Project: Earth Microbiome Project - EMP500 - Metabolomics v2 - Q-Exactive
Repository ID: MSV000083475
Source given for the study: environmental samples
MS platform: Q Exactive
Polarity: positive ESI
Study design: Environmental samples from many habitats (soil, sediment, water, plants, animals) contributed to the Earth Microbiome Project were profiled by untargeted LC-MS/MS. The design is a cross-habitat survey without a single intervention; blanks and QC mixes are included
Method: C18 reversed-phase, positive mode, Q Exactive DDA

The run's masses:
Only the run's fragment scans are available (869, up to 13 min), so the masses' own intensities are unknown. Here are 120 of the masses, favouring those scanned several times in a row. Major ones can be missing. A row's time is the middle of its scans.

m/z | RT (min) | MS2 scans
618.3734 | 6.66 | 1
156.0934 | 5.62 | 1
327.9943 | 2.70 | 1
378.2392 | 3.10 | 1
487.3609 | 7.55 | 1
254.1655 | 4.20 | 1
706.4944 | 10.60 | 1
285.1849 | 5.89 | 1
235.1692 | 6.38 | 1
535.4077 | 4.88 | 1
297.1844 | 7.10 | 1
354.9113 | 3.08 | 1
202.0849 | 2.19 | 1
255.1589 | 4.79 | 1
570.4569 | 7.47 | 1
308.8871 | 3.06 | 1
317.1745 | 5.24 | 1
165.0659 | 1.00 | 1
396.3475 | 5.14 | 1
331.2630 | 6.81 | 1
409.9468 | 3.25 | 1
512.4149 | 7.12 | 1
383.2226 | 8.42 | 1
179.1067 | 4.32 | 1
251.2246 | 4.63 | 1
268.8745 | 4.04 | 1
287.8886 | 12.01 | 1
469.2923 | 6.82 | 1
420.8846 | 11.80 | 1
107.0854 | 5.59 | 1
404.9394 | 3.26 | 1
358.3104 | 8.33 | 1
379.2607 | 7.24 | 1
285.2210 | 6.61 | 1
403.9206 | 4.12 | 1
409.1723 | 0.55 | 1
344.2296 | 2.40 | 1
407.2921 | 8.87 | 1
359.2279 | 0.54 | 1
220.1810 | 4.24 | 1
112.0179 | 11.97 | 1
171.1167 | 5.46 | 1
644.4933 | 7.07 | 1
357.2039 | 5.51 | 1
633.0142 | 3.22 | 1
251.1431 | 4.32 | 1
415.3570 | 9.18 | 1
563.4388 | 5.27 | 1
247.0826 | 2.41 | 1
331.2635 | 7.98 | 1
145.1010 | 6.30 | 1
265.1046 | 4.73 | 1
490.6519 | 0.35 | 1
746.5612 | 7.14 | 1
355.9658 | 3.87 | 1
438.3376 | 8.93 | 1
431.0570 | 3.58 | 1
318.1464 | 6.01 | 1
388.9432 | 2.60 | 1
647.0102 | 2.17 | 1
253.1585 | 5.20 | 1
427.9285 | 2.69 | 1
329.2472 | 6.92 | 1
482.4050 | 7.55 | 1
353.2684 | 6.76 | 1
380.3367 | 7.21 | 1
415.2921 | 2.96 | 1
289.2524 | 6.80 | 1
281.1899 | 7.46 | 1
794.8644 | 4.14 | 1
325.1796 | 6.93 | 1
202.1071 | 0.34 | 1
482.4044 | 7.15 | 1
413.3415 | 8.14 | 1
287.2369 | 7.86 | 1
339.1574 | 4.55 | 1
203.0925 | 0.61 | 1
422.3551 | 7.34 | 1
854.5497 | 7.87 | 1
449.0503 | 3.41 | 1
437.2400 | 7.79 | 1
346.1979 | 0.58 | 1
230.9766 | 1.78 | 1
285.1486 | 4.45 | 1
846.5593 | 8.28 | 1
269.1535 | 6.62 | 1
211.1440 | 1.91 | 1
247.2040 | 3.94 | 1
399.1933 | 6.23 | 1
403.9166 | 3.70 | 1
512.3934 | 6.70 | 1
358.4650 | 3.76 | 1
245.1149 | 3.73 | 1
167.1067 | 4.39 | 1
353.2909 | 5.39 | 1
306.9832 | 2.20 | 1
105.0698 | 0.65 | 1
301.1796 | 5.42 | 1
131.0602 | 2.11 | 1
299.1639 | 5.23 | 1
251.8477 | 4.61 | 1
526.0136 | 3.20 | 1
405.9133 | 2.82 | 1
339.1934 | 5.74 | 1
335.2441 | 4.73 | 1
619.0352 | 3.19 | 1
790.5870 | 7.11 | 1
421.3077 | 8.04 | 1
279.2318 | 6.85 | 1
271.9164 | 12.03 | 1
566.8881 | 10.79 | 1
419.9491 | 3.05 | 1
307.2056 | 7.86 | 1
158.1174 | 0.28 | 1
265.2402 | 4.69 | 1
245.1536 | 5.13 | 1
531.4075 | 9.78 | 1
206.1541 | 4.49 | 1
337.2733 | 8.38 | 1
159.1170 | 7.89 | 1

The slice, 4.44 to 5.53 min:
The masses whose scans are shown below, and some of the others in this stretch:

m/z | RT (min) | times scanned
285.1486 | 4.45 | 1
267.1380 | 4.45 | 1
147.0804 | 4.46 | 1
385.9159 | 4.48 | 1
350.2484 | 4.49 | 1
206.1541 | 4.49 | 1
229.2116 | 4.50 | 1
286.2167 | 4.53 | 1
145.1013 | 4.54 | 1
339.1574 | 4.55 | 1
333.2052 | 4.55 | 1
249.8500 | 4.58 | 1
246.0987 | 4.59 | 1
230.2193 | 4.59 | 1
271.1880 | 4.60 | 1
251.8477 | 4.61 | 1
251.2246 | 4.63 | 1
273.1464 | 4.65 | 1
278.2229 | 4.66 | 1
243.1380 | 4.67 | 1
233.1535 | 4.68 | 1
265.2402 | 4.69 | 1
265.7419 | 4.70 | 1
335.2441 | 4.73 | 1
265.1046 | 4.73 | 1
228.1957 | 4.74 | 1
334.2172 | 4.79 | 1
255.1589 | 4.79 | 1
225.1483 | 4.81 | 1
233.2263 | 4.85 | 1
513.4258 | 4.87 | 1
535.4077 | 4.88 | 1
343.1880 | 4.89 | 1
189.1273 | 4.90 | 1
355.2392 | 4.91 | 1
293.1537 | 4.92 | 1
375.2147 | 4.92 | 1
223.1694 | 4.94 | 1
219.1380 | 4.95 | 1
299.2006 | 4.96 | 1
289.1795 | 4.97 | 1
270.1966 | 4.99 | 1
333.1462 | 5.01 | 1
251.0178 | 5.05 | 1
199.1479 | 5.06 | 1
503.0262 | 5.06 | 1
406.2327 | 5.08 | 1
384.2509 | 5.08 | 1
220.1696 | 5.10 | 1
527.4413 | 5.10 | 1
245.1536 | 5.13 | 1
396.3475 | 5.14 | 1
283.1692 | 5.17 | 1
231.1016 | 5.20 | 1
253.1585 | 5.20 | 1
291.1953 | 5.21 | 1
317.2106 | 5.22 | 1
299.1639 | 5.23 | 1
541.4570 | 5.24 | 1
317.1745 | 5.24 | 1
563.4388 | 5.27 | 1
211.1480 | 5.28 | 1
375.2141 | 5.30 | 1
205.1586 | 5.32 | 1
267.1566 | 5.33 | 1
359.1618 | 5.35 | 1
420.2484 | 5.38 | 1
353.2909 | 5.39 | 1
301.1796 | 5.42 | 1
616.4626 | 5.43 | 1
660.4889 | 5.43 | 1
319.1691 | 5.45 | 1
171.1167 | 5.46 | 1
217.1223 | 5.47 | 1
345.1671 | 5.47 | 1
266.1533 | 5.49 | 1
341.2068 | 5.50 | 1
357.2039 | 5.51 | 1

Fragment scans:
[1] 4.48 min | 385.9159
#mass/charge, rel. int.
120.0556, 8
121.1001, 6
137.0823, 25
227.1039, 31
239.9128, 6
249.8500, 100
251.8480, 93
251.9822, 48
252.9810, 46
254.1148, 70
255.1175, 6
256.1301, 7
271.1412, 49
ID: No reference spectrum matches. No confident formula. Low-mass fragments fit 137.0823 C6H9N4+, 120.0556 C6H6N3+.

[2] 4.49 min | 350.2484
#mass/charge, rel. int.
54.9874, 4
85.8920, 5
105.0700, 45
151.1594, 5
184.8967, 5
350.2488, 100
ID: Composition C24H32NO+; not identified further. Confidence 0.92. Class: Benzene and substituted derivatives. This scan alone may not settle the call.
Peaks:
- 105.0700 C8H9+
- 350.2488 C24H32NO+ precursor

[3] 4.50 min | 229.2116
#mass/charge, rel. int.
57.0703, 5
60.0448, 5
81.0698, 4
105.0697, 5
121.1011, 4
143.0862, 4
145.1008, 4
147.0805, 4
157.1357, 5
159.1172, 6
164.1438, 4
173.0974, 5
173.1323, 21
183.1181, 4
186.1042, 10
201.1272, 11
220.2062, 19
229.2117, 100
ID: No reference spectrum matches. No confident formula.

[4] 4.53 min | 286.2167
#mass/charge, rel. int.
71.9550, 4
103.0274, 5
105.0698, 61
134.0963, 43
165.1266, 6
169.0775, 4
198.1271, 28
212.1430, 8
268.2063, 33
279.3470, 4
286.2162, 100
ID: Likely formula C19H27NO ([M+H]+, ion C19H28NO+). Confidence 0.84.
Peaks:
- 105.0698 C8H9+
- 134.0963 C9H12N+
- 165.1266 C11H17O+
- 198.1271 C14H16N+
- 212.1430 C15H18N+
- 268.2063 C19H26N+
- 286.2162 C19H28NO+ precursor
Possible structures for C19H27NO [M+H]+ (probability):
- CC1=CCC2CC1C(c1ccc(N(C)C)cc1)OC2(C)C 0.42
- CC12CCC(C(CNCCc3ccccc3)C1=O)C2(C)C (in silico) 0.04
- not listed 0.54

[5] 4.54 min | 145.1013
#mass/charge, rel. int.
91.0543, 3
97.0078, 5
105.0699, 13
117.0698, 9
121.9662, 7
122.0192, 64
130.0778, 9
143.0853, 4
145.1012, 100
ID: Composition C11H13+; not identified further.

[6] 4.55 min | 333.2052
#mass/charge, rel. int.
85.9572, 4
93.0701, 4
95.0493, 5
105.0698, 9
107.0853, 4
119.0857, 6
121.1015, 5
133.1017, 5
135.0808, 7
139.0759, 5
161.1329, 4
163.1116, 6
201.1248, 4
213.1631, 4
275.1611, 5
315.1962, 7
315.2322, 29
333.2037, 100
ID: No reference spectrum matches. No confident formula. Low-mass fragments fit 163.1116 C11H15O+, 161.1329 C12H17+, 135.0808 C9H11O+, 121.1015 C9H13+, 119.0857 C9H11+, 107.0853 C8H11+, 105.0698 C8H9+, 95.0493 C6H7O+, 93.0701 C7H9+.

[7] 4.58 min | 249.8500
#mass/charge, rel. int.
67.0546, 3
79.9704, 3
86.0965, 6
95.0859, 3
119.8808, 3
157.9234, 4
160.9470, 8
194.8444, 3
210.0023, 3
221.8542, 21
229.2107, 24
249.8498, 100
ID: Composition C5H2Br2NO+; not identified further. This scan alone may not settle the call.

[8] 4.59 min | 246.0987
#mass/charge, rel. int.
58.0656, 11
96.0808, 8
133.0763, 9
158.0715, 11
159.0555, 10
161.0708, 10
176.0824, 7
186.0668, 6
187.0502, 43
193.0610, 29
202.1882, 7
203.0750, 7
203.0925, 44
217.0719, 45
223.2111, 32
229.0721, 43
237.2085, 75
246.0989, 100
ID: Likely formula C11H11N5O2 ([M+H]+, ion C11H12N5O2+). Confidence 0.97.
Peaks:
- 58.0656 C3H8N+
- 133.0763 C8H9N2+
- 158.0715 C9H8N3+
- 159.0555 C9H7N2O+
- 161.0708 C9H9N2O+
- 176.0824 C9H10N3O+
- 186.0668 C10H8N3O+
- 187.0502 C10H7N2O2+
- 203.0925 C10H11N4O+
- 217.0719 C10H9N4O2+
- 229.0721 C11H9N4O2+
- 246.0989 C11H12N5O2+ precursor
Possible structures for C11H11N5O2 [M+H]+ (probability):
- N=C1NC(=O)C(=C2CCNC(=O)c3[nH]ccc32)N1 0.42
- NC1=NC(=C2CNC(=O)c3[nH]ccc3C2)C(=O)N1 0.05
- not listed 0.53

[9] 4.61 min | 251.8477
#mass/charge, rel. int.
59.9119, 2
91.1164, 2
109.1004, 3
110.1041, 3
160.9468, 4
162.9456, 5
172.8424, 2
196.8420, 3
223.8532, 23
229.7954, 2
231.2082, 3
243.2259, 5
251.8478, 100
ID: Reads as inorganic or metal-containing ion. Confidence 0.65.

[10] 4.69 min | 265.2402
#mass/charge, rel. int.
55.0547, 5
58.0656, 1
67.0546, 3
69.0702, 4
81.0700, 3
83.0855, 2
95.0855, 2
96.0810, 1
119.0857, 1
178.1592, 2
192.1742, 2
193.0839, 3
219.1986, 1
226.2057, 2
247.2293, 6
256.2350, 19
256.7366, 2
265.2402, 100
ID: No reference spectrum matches. No confident formula. Mass differences fit H2O to 247.2293. Low-mass fragments fit 96.0810 C6H10N+.

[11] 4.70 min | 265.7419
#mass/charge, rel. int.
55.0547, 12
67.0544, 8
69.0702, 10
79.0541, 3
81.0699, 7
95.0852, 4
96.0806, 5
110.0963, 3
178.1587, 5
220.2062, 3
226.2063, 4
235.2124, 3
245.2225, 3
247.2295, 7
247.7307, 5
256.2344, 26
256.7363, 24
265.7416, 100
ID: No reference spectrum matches. No confident formula. Mass differences fit H2O to 247.7307.

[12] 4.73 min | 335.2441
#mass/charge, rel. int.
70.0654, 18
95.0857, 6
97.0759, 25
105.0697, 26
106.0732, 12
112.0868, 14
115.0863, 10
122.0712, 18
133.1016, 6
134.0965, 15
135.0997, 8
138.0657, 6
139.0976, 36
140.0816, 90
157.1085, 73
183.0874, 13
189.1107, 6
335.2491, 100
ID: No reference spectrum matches. Ranked ion formulas (unconfirmed): C18H31N4O2+ 0.88. Top candidate: [M+H]+ of C18H30N4O2. Under C18H31N4O2+: assigned product ions: 183.0874 C7H11N4O2+, 157.1085 C6H13N4O+, 140.0816 C6H10N3O+, 139.0976 C6H11N4+, 138.0657 C6H8N3O+, 134.0965 C9H12N+, 133.1016 C10H13+, 122.0712 C6H8N3+, 115.0863 C5H11N2O+, 112.0868 C5H10N3+, 105.0697 C8H9+, 97.0759 C5H9N2+, 95.0857 C7H11+, 70.0654 C4H8N+.

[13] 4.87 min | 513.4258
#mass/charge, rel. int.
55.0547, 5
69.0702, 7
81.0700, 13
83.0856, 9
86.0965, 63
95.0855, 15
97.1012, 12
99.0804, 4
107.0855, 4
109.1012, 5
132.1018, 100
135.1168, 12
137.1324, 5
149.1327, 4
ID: Composition C29H57N2O5+; not identified further. Confidence 0.94. Class: Carboxylic acids and derivatives.
Peaks:
- 55.0547 C4H7+
- 69.0702 C5H9+
- 81.0700 C6H9+
- 83.0856 C6H11+
- 86.0965 C5H12N+
- 95.0855 C7H11+
- 97.1012 C7H13+
- 99.0804 C6H11O+
- 107.0855 C8H11+
- 109.1012 C8H13+
- 132.1018 C6H14NO2+
- 135.1168 C10H15+
- 137.1324 C10H17+
- 149.1327 C11H17+

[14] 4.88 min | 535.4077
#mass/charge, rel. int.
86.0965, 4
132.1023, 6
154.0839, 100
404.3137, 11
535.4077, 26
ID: Best ion formula, uncertain: C29H56N2NaO5+. Confidence 0.58. Class: Carboxylic acids and derivatives.
Peaks:
- 86.0965 C5H12N+
- 132.1023 C6H14NO2+
- 154.0839 C6H13NNaO2+
- 404.3137 C23H43NNaO3+
- 535.4077 C29H56N2NaO5+ precursor

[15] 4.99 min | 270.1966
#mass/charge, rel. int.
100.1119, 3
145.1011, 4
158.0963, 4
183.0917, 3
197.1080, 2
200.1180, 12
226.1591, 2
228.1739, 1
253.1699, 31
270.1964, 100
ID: Likely formula C17H23N3 ([M+H]+, ion C17H24N3+). Confidence 0.90.
Peaks:
- 100.1119 C6H14N+
- 145.1011 C11H13+
- 158.0963 C11H12N+
- 183.0917 C12H11N2+
- 197.1080 C13H13N2+
- 200.1180 C12H14N3+
- 226.1591 C16H20N+
- 228.1739 C16H22N+
- 253.1699 C17H21N2+
- 270.1964 C17H24N3+ precursor

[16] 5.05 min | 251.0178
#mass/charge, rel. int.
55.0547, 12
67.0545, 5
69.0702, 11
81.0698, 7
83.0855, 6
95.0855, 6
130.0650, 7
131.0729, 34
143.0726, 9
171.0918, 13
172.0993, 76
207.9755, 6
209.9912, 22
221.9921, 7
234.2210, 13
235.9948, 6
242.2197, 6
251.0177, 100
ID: Best ion formula, uncertain: C11H12BrN2+. Confidence 0.87.
Peaks:
- 55.0547 C4H7+
- 67.0545 C5H7+
- 69.0702 C5H9+
- 81.0698 C6H9+
- 95.0855 C7H11+
- 130.0650 C9H8N+
- 131.0729 C9H9N+•
- 143.0726 C10H9N+•
- 171.0918 C11H11N2+
- 172.0993 C11H12N2+•
- 207.9755 C9H7BrN+
- 209.9912 C9H9BrN+
- 221.9921 C10H9BrN+
- 251.0177 C11H12BrN2+ precursor

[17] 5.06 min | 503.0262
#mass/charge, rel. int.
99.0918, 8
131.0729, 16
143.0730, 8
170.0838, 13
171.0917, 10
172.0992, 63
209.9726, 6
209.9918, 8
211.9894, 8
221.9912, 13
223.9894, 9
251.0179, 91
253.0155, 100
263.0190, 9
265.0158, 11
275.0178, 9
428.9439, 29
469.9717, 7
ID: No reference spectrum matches. No confident formula. Low-mass fragments fit 171.0917 C11H11N2+, 99.0918 C5H11N2+.

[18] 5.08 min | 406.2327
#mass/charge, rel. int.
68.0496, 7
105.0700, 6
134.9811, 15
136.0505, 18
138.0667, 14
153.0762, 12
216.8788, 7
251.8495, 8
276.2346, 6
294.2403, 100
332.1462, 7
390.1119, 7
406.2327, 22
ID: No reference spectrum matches. No confident formula. Low-mass fragments fit 153.0762 C5H13O5+, 105.0700 C8H9+, 68.0496 C4H6N+.

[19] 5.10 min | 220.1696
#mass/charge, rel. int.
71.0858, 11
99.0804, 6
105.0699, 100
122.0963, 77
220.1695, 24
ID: Likely formula C14H21NO ([M+H]+, ion C14H22NO+). Confidence 0.99. Class: Fatty Acyls.
Peaks:
- 71.0858 C5H11+
- 99.0804 C6H11O+
- 105.0699 C8H9+
- 122.0963 C8H12N+
- 220.1695 C14H22NO+ precursor
Possible structures for C14H21NO [M+H]+ (probability):
- 3-methyl-N-(2-phenylethyl)pentanamide, CCC(C)CC(=O)NCCc1ccccc1 0.13
- Phenylethylamide 219.2, CCCCCC(=O)NCCc1ccccc1 0.09
- not listed 0.78

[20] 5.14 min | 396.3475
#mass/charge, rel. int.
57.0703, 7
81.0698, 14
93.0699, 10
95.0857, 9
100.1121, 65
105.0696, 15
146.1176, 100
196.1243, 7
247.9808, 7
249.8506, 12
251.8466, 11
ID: Likely formula C24H45NO3 ([M+H]+, ion C24H46NO3+). Confidence 0.82. Class: Carboxylic acids and derivatives.
Peaks:
- 57.0703 C4H9+
- 81.0698 C6H9+
- 93.0699 C7H9+
- 95.0857 C7H11+
- 100.1121 C6H14N+
- 105.0696 C8H9+
- 146.1176 C7H16NO2+
Possible structures for C24H45NO3 [M+H]+ (probability):
- CCCCCCCCCCCCCCC=CC(=O)NC(CCCCC)C(=O)O (in silico) 0.13
- not listed 0.87

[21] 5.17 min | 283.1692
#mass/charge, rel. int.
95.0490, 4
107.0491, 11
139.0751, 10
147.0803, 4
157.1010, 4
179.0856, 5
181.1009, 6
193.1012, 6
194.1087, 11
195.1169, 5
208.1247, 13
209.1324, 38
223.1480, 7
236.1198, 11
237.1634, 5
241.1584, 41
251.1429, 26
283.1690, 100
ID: Composition C19H23O2+; not identified further. Confidence 1.00.
Peaks:
- 95.0490 C6H7O+
- 107.0491 C7H7O+
- 139.0751 C8H11O2+
- 147.0803 C10H11O+
- 157.1010 C12H13+
- 179.0856 C14H11+
- 181.1009 C14H13+
- 193.1012 C15H13+
- 194.1087 C15H14+•
- 195.1169 C15H15+
- 208.1247 C16H16+•
- 209.1324 C16H17+
- 223.1480 C17H19+
- 236.1198 C17H16O+•
- 237.1634 C18H21+
- 241.1584 C17H21O+
- 251.1429 C18H19O+
- 283.1690 C19H23O2+ precursor

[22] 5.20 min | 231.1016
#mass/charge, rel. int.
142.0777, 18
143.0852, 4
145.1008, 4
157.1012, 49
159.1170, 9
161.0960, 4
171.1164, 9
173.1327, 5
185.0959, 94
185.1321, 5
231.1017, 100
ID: Likely formula C14H14O3 ([M+H]+, ion C14H15O3+). Confidence 0.74.
Peaks:
- 142.0777 C11H10+•
- 143.0852 C11H11+
- 145.1008 C11H13+
- 157.1012 C12H13+
- 159.1170 C12H15+
- 161.0960 C11H13O+
- 185.0959 C13H13O+
- 231.1017 C14H15O3+ precursor

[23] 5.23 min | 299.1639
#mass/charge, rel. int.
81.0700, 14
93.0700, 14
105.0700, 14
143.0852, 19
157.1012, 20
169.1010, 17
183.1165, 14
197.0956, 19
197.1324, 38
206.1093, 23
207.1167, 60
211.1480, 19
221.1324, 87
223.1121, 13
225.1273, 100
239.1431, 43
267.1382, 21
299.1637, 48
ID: Composition C19H23O3+; not identified further. Confidence 1.00.
Peaks:
- 81.0700 C6H9+
- 93.0700 C7H9+
- 105.0700 C8H9+
- 143.0852 C11H11+
- 157.1012 C12H13+
- 169.1010 C13H13+
- 183.1165 C14H15+
- 197.0956 C14H13O+
- 197.1324 C15H17+
- 206.1093 C16H14+•
- 207.1167 C16H15+
- 211.1480 C16H19+
- 221.1324 C17H17+
- 223.1121 C16H15O+
- 225.1273 C16H17O+
- 239.1431 C17H19O+
- 267.1382 C18H19O2+
- 299.1637 C19H23O3+ precursor

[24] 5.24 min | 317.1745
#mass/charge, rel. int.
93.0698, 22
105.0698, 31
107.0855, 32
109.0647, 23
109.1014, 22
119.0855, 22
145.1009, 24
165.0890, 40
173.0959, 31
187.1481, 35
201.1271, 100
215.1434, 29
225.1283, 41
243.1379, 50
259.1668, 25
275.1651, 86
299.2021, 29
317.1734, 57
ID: Composition C19H25O4+; not identified further. Confidence 1.00.
Peaks:
- 93.0698 C7H9+
- 105.0698 C8H9+
- 107.0855 C8H11+
- 109.0647 C7H9O+
- 109.1014 C8H13+
- 119.0855 C9H11+
- 145.1009 C11H13+
- 173.0959 C12H13O+
- 187.1481 C14H19+
- 201.1271 C14H17O+
- 215.1434 C15H19O+
- 243.1379 C16H19O2+
- 275.1651 C17H23O3+
- 317.1734 C19H25O4+ precursor

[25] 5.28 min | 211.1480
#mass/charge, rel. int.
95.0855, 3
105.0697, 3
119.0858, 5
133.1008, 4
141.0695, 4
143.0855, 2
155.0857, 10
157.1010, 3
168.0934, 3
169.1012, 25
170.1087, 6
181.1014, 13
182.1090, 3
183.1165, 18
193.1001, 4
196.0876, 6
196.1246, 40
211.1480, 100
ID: Composition C16H19+; not identified further. Confidence 0.99.
Peaks:
- 95.0855 C7H11+
- 105.0697 C8H9+
- 119.0858 C9H11+
- 133.1008 C10H13+
- 141.0695 C11H9+
- 143.0855 C11H11+
- 155.0857 C12H11+
- 157.1010 C12H13+
- 169.1012 C13H13+
- 170.1087 C13H14+•
- 181.1014 C14H13+
- 183.1165 C14H15+
- 196.1246 C15H16+•
- 211.1480 C16H19+ precursor

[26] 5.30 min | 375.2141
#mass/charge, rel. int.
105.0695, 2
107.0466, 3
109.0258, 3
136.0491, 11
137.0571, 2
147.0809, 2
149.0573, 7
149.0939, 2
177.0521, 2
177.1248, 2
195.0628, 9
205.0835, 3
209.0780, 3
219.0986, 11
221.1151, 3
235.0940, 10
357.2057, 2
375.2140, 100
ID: Likely formula C20H32O5 ([M+Na]+, ion C20H32NaO5+). Confidence 0.97. Class: Fatty Acyls.
Peaks:
- 105.0695 C8H9+
- 107.0466 C5H8NaO+
- 109.0258 C4H6NaO2+
- 137.0571 C6H10NaO2+
- 147.0809 C10H11O+
- 149.0573 C7H10NaO2+
- 149.0939 C8H14NaO+
- 177.0521 C8H10NaO3+
- 177.1248 C10H18NaO+
- 195.0628 C8H12NaO4+
- 205.0835 C10H14NaO3+
- 209.0780 C9H14NaO4+
- 219.0986 C11H16NaO3+
- 221.1151 C11H18NaO3+
- 235.0940 C11H16NaO4+
- 375.2140 C20H32NaO5+ precursor

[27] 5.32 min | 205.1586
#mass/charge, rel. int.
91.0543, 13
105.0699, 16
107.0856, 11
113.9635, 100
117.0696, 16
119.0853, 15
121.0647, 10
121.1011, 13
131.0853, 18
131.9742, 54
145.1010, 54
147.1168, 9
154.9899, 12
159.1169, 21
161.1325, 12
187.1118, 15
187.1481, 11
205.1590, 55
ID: Composition C14H21O+; not identified further. Confidence 0.99.
Peaks:
- 91.0543 C7H7+
- 105.0699 C8H9+
- 107.0856 C8H11+
- 117.0696 C9H9+
- 119.0853 C9H11+
- 121.0647 C8H9O+
- 121.1011 C9H13+
- 131.0853 C10H11+
- 145.1010 C11H13+
- 147.1168 C11H15+
- 159.1169 C12H15+
- 161.1325 C12H17+
- 187.1481 C14H19+
- 205.1590 C14H21O+ precursor
Possible structures for C14H20O [M+H]+ (probability):
- 2-Benzylidene-1-heptanol, CCCCCC(=Cc1ccccc1)CO 0.12
- not listed 0.88

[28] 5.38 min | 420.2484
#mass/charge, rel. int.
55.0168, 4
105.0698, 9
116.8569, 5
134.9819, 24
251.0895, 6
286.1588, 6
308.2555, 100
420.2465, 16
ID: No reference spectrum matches. Ranked ion formulas (unconfirmed): C18H40NNaO6P+ 0.69. Top candidate: [M+Na]+ of C18H40NO6P. Under C18H40NNaO6P+: fragments: 308.2555 C17H35NNaO2+, 134.9819 CH5NaO4P+, 105.0698 C8H9+.

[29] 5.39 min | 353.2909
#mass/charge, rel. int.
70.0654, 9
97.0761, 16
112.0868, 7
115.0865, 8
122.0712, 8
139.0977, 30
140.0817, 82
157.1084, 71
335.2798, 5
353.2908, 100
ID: Best ion formula, uncertain: C19H37N4O2+. Confidence 0.81.
Peaks:
- 70.0654 C4H8N+
- 97.0761 C5H9N2+
- 112.0868 C5H10N3+
- 115.0865 C5H11N2O+
- 122.0712 C6H8N3+
- 139.0977 C6H11N4+
- 140.0817 C6H10N3O+
- 157.1084 C6H13N4O+
- 335.2798 C19H35N4O+
- 353.2908 C19H37N4O2+ precursor

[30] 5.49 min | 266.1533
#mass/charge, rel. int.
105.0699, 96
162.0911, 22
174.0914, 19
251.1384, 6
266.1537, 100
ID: Best ion formula, uncertain: C18H20NO+. Confidence 0.50.
Peaks:
- 105.0699 C8H9+
- 162.0911 C10H12NO+
- 174.0914 C11H12NO+
- 266.1537 C18H20NO+ precursor

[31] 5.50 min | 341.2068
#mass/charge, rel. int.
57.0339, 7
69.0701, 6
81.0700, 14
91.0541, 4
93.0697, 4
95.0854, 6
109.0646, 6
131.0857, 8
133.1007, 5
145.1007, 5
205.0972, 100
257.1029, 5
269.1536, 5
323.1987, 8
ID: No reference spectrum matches. No confident formula. Low-mass fragments fit 131.0857 C10H11+, 109.0646 C7H9O+, 95.0854 C7H11+, 81.0700 C6H9+, 69.0701 C5H9+, 57.0339 C3H5O+.

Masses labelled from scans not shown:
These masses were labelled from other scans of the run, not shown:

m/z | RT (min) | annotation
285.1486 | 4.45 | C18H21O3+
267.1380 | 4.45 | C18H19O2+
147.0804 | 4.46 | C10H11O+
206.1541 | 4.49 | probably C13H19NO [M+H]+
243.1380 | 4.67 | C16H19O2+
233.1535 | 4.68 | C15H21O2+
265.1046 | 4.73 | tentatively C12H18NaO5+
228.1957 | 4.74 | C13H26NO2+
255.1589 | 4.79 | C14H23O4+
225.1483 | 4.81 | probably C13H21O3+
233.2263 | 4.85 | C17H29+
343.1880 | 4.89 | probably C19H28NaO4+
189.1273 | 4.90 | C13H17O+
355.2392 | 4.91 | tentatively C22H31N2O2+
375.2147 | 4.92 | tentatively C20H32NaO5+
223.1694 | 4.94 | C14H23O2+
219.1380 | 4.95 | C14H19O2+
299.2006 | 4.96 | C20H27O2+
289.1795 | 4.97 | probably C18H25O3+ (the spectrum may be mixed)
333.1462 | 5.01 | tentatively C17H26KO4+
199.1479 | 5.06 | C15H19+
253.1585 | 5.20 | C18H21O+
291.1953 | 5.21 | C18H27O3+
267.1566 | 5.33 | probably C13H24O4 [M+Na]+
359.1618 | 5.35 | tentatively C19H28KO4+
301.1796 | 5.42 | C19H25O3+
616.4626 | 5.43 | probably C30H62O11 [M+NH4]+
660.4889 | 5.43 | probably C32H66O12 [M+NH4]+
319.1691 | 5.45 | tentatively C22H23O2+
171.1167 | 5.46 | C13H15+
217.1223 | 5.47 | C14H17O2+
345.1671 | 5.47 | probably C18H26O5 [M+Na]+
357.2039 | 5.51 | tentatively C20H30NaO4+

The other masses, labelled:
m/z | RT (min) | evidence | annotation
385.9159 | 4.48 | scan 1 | no label
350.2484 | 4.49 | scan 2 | probably C24H32NO+
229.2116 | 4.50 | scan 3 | no label
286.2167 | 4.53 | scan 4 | probably C19H27NO [M+H]+
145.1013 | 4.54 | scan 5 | probably C11H13+
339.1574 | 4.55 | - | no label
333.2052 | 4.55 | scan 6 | no label
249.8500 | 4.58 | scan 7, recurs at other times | probably C5H2Br2NO+ (perhaps background, or a peak's tail)
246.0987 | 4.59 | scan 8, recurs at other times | probably C11H11N5O2 [M+H]+ (perhaps background, or a peak's tail)
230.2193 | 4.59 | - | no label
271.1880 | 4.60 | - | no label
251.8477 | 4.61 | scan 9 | probably an inorganic or metal-containing ion
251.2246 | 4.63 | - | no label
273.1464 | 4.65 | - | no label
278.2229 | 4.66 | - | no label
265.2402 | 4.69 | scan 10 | no label
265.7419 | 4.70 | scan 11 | no label
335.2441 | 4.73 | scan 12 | no label
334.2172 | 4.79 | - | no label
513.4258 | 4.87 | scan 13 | C29H57N2O5+
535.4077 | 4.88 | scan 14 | tentatively C29H56N2NaO5+
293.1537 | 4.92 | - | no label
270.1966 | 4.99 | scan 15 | probably C17H23N3 [M+H]+
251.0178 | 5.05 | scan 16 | tentatively C11H12BrN2+
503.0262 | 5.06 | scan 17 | no label
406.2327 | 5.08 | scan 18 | no label
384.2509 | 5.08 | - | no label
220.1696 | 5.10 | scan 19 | probably C14H21NO [M+H]+
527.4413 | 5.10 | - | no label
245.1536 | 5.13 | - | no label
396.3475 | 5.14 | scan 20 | probably C24H45NO3 [M+H]+
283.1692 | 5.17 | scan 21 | C19H23O2+
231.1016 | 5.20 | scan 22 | probably C14H14O3 [M+H]+
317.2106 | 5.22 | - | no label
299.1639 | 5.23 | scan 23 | C19H23O3+
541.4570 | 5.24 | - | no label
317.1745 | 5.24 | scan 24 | C19H25O4+
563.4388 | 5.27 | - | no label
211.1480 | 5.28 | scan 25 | C16H19+
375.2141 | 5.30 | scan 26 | probably C20H32O5 [M+Na]+
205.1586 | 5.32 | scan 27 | C14H21O+
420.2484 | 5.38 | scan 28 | no label
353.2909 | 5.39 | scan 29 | tentatively C19H37N4O2+
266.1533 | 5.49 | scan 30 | tentatively C18H20NO+
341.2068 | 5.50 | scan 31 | no label